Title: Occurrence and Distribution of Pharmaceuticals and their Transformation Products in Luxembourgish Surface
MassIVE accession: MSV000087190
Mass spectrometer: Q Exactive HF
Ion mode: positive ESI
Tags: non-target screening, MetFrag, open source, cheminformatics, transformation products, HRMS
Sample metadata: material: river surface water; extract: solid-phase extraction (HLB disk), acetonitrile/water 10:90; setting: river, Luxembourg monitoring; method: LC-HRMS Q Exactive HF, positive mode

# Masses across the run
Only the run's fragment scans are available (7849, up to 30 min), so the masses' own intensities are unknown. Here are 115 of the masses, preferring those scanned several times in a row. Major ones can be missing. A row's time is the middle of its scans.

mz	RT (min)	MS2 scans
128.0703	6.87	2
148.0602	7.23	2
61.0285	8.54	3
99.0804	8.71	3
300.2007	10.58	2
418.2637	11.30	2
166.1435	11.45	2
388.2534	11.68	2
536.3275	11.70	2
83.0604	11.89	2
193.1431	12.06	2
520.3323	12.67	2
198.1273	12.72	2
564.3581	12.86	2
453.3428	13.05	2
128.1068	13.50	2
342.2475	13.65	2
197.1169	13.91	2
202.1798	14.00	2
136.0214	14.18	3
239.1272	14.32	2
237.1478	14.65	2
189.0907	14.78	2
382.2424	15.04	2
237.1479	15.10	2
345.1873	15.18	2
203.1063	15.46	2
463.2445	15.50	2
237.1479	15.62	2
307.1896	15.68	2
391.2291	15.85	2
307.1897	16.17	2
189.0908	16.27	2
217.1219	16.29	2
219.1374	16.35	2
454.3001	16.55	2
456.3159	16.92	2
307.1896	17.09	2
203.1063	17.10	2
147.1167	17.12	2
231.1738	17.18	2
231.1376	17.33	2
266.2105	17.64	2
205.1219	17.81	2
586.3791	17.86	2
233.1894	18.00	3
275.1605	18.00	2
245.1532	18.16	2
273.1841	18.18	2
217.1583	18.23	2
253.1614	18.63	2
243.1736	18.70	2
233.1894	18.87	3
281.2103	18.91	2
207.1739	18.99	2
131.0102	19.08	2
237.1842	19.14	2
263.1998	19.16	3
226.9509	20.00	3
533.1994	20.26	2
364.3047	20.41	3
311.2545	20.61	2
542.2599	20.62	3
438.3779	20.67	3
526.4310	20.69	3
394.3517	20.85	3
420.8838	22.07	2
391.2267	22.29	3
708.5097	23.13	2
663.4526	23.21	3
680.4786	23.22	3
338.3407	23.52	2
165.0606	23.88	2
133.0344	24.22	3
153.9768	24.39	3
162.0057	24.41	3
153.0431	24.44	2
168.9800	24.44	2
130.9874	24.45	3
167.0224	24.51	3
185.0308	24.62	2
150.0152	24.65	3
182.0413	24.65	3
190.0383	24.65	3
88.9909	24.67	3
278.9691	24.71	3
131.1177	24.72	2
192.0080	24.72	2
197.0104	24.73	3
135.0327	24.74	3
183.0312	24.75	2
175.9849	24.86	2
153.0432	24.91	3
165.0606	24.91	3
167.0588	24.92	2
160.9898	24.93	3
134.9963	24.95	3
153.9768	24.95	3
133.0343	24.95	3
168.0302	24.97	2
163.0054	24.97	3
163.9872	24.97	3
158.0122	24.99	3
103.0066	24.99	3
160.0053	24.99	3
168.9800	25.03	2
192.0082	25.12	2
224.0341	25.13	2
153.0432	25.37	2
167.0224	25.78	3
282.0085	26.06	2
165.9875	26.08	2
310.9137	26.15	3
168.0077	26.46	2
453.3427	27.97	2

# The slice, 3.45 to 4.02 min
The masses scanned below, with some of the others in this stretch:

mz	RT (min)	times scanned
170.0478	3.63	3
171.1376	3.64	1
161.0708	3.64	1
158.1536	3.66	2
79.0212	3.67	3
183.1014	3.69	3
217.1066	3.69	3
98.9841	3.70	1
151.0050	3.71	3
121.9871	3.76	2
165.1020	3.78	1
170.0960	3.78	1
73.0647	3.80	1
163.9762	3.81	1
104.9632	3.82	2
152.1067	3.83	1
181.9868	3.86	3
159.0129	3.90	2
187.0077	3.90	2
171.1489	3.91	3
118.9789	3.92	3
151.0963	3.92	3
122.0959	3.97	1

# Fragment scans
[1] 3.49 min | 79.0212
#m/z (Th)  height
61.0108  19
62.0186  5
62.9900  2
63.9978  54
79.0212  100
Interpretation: Best structure, with high confidence: Dimethyl sulfoxide, C[S+](C)[O-] (C2H6OS, [M+H]+). (p = 0.90).
Chance of each structure for C2H6OS [M+H]+: Dimethyl sulfoxide, C[S+](C)[O-]: 0.90; something else: 0.10
Peak assignments: 61.0108 = C2H5S+ (loss of H2O); 79.0212 = precursor

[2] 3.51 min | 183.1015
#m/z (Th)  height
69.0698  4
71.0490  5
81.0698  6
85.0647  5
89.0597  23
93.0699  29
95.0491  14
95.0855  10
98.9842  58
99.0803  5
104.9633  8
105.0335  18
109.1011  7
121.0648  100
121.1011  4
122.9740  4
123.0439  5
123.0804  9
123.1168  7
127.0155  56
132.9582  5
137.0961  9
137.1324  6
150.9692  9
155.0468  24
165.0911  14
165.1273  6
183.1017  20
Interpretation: C10H15O3+; most likely C10H14O3 as [M+H]+. No structure assigned. (p = 0.85).
Chance of each structure for C10H14O3 [M+H]+: 2-(2-phenoxyethoxy)ethanol, OCCOCCOc1ccccc1: 0.23; something else: 0.77
Peak assignments: 69.0698 = C5H9+ (loss of C5H6O3); 71.0490 = C4H7O+ (loss of C6H8O2); 81.0698 = C6H9+ (loss of C4H6O3); 85.0647 = C5H9O+ (loss of C5H6O2); 89.0597 = C4H9O2+ (loss of C6H6O); 93.0699 = C7H9+ (loss of C3H6O3); 95.0491 = C6H7O+ (loss of C4H8O2); 95.0855 = C7H11+ (loss of C3H4O3); 99.0803 = C6H11O+ (loss of C4H4O2); 105.0335 = C7H5O+; 109.1011 = C8H13+ (loss of C2H2O3); 121.0648 = C8H9O+ (loss of C2H6O2); 121.1011 = C9H13+ (loss of CH2O3); 123.0439 = C7H7O2+ (loss of C3H8O); 123.0804 = C8H11O+ (loss of C2H4O2); 137.0961 = C9H13O+ (loss of CH2O2); 165.0911 = C10H13O2+ (loss of H2O); 183.1017 = precursor

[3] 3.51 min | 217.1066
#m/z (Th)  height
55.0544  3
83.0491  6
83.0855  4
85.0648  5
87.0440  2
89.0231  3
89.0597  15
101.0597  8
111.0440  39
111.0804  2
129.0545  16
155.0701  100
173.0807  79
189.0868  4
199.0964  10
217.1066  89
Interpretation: Tentatively Lactone G (AA-DEG), O=C1CCCCC(=O)OCCOCCO1 or a related isomer (C10H16O5, [M+H]+). (p = 0.62).
Chance of each structure for C10H16O5 [M+H]+: Lactone G (AA-DEG), O=C1CCCCC(=O)OCCOCCO1: 0.47; something else: 0.53
Peak assignments: 83.0491 = C5H7O+ (loss of C5H10O4); 85.0648 = C5H9O+ (loss of C5H8O4); 89.0597 = C4H9O2+ (loss of C6H8O3); 101.0597 = C5H9O2+ (loss of C5H8O3); 111.0440 = C6H7O2+ (loss of C4H10O3); 129.0545 = C6H9O3+ (loss of C4H8O2); 155.0701 = C8H11O3+ (loss of C2H6O2); 173.0807 = C8H13O4+ (loss of C2H4O); 199.0964 = C10H15O4+ (loss of H2O); 217.1066 = precursor

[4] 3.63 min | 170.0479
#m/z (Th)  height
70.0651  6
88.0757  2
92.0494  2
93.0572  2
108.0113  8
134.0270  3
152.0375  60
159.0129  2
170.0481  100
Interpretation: Tentatively 2-(2-hydroxyethylamino)ethanesulfonic acid, O=S(=O)(O)CCNCCO (C4H11NO4S, [M+H]+). (p = 0.58). Class: Organic sulfonic acids and derivatives.
Chance of each structure for C4H11NO4S [M+H]+: 2-(2-hydroxyethylamino)ethanesulfonic acid, O=S(=O)(O)CCNCCO: 0.58; something else: 0.42
Peak assignments: 70.0651 = C4H8N+; 108.0113 = C2H6NO2S+ (loss of C2H6O2); 134.0270 = C4H8NO2S+ (loss of 2 H2O); 152.0375 = C4H10NO3S+ (loss of H2O); 170.0481 = precursor

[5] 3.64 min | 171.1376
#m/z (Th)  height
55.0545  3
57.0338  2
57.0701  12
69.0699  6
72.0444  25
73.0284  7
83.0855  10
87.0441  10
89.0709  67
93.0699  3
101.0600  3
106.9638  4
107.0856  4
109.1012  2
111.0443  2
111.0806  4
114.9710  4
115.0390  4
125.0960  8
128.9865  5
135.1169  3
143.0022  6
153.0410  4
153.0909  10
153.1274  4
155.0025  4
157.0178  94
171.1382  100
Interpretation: C10H19O2+; most likely C10H18O2 as [M+H]+. No structure assigned.

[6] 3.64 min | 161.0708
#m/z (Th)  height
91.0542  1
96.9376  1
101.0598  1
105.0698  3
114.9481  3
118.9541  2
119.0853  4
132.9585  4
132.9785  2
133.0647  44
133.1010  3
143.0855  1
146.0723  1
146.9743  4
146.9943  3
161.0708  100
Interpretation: C9H9N2O+; most likely C9H8N2O as [M+H]+. No structure assigned.

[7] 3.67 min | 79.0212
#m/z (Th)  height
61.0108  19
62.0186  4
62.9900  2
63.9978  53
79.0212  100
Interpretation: Best structure, with high confidence: Dimethyl sulfoxide, C[S+](C)[O-] (C2H6OS, [M+H]+). (p = 0.90).
Chance of each structure for C2H6OS [M+H]+: Dimethyl sulfoxide, C[S+](C)[O-]: 0.90; something else: 0.10
Peak assignments: 61.0108 = C2H5S+ (loss of H2O); 79.0212 = precursor

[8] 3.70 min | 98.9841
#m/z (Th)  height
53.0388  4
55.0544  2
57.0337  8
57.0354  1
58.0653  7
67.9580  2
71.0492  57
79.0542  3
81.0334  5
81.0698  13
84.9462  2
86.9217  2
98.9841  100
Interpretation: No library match. No formula scored well.

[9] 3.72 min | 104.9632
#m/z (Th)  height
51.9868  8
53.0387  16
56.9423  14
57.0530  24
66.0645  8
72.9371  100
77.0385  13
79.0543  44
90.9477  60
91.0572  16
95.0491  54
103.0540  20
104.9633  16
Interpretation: Likely iron adduct ion: FeCH5O2+. (p = 0.97)

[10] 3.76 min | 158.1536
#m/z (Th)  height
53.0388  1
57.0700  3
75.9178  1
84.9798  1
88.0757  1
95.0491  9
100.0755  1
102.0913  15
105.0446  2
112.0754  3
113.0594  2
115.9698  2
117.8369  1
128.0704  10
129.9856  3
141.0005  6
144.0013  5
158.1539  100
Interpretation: Best ion formula, uncertain: C9H20NO+.

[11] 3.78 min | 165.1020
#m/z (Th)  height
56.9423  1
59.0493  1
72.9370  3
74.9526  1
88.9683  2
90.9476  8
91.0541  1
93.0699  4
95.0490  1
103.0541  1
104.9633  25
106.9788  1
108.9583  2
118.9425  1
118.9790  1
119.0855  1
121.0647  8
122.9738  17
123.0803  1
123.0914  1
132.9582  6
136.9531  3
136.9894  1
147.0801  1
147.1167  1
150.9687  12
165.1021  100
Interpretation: Best ion formula, uncertain: C9H13N2O+. This spectrum alone may not be enough to confirm it.

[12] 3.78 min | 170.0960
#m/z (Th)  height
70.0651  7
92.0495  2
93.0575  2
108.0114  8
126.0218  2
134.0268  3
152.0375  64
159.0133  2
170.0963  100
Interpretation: Likely calcium adduct ion: CaC6H16N3+. (p = 0.72)

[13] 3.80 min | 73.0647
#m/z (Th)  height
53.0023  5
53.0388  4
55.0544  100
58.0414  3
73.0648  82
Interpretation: C4H9O+; most likely C4H8O as [M+H]+. No structure assigned. (p = 0.95).
Chance of each structure for C4H8O [M+H]+: Butanone, CCC(C)=O: 0.47; 2-methylpropanal, CC(C)C=O: 0.11; something else: 0.42
Peak assignments: 55.0544 = C4H7+ (loss of H2O); 73.0648 = precursor

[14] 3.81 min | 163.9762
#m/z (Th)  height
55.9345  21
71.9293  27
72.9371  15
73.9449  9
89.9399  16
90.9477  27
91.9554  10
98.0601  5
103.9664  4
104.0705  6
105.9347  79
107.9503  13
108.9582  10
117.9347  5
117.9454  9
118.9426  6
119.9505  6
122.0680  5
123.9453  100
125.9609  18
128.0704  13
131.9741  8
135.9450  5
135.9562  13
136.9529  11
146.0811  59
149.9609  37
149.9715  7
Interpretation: Likely inorganic or metal-containing ion. (p = 0.80)

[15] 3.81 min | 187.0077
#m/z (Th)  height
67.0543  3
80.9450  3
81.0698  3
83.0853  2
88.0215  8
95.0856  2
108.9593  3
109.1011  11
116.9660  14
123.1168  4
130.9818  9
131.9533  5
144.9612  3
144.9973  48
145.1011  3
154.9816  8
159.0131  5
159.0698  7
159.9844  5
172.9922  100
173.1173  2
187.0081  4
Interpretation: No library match. No formula scored well. Neutral losses: C2H2O to 144.9973.

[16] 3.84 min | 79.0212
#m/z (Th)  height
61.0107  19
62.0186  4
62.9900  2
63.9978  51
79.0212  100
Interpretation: Best structure, with high confidence: Dimethyl sulfoxide, C[S+](C)[O-] (C2H6OS, [M+H]+). (p = 0.90).
Chance of each structure for C2H6OS [M+H]+: Dimethyl sulfoxide, C[S+](C)[O-]: 0.90; something else: 0.10
Peak assignments: 61.0107 = C2H5S+ (loss of H2O); 79.0212 = precursor

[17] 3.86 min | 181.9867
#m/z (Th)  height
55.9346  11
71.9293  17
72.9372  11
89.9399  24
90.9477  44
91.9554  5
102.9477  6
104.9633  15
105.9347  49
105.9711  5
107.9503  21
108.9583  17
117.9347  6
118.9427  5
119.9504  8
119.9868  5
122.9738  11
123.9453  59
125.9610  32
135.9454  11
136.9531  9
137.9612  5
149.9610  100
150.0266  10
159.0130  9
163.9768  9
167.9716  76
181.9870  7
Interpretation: Likely inorganic or metal-containing ion. (p = 0.80)

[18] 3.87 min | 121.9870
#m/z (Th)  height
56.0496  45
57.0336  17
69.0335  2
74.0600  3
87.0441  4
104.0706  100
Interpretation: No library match. No formula scored well.

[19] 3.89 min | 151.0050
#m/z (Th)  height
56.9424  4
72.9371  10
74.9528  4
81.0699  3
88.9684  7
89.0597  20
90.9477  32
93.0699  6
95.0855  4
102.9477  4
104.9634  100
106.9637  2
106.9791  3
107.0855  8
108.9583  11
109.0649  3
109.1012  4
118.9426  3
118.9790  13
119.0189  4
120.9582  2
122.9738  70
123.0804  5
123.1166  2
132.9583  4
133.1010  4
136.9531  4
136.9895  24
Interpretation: Likely inorganic or metal-containing ion. (p = 0.80)

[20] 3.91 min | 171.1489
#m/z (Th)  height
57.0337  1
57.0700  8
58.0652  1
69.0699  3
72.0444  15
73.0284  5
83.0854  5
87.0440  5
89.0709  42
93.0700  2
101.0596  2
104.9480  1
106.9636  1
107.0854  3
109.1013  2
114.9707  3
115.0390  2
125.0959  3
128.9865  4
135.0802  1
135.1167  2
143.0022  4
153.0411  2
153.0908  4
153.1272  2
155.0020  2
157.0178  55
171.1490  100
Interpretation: Best ion formula, uncertain: C9H19N2O+. (p = 0.81).
Peak assignments: 57.0700 = C4H9+ (loss of C5H10N2O); 69.0699 = C5H9+ (loss of C4H10N2O); 72.0444 = C3H6NO+ (loss of C6H13N); 83.0854 = C6H11+ (loss of C3H8N2O); 89.0709 = C3H9N2O+ (loss of C6H10); 107.0854 = C8H11+; 125.0959 = C8H13O+ (loss of CH6N2); 171.1490 = precursor

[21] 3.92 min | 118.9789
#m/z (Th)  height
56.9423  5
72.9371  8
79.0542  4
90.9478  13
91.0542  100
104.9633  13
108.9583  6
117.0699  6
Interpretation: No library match. No formula scored well. Neutral losses: C2H4 to 90.9478.

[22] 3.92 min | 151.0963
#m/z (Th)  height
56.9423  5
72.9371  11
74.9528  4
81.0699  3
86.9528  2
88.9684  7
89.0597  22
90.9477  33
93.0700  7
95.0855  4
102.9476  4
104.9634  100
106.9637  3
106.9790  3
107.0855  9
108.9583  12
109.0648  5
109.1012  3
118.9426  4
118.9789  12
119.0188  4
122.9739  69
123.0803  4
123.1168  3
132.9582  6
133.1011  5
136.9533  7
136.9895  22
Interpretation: C6H15O4+; most likely C6H14O4 as [M+H]+. No structure assigned. Some main peaks are unassigned, so the spectrum may be mixed.

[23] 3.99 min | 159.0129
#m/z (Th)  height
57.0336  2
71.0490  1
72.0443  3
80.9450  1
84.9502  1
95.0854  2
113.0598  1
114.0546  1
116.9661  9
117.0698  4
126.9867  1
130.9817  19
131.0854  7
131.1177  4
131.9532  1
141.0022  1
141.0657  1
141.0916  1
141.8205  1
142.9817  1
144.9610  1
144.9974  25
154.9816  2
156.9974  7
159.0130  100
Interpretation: Likely inorganic or metal-containing ion. This scan alone may not settle the call. (p = 0.78)

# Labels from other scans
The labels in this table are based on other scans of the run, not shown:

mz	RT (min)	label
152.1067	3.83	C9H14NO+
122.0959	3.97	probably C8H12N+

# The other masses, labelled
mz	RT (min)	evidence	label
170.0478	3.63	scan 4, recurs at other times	tentatively 2-(2-hydroxyethylamino)ethanesulfonic acid, C4H11NO4S [M+H]+ (perhaps background, or a peak's tail)
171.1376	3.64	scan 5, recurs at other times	probably C10H18O2 [M+H]+ (perhaps background, or a peak's tail)
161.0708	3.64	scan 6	probably C9H8N2O [M+H]+
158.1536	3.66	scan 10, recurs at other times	tentatively C9H20NO+ (perhaps background, or a peak's tail)
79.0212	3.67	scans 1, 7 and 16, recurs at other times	Dimethyl sulfoxide, C2H6OS [M+H]+, usually a lab contaminant (perhaps background, or a peak's tail)
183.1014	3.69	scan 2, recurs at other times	probably C10H14O3 [M+H]+ (perhaps background, or a peak's tail)
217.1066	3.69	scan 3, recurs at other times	tentatively Lactone G (AA-DEG) or an isomer, C10H16O5 [M+H]+, usually a lab contaminant (perhaps background, or a peak's tail)
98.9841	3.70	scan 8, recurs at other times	no label (perhaps background, or a peak's tail)
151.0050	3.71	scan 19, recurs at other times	probably an inorganic or metal-containing ion (perhaps background, or a peak's tail)
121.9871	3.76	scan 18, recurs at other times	no label (perhaps background, or a peak's tail)
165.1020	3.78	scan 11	tentatively C9H13N2O+
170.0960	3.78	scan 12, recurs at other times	probably a calcium adduct ion (perhaps background, or a peak's tail)
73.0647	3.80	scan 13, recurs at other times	probably C4H8O [M+H]+ (perhaps background, or a peak's tail)
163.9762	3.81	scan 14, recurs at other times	probably an inorganic or metal-containing ion (perhaps background, or a peak's tail)
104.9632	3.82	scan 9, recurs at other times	probably an iron adduct ion (perhaps background, or a peak's tail)
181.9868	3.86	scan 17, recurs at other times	probably an inorganic or metal-containing ion (perhaps background, or a peak's tail)
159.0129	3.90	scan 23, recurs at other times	probably an inorganic or metal-containing ion (perhaps background, or a peak's tail)
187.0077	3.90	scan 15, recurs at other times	no label (perhaps background, or a peak's tail)
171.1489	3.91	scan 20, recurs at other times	tentatively C9H19N2O+ (perhaps background, or a peak's tail)
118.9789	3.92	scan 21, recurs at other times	no label (perhaps background, or a peak's tail)
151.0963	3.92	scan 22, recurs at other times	probably C6H14O4 [M+H]+ (the spectrum may be mixed) (perhaps background, or a peak's tail)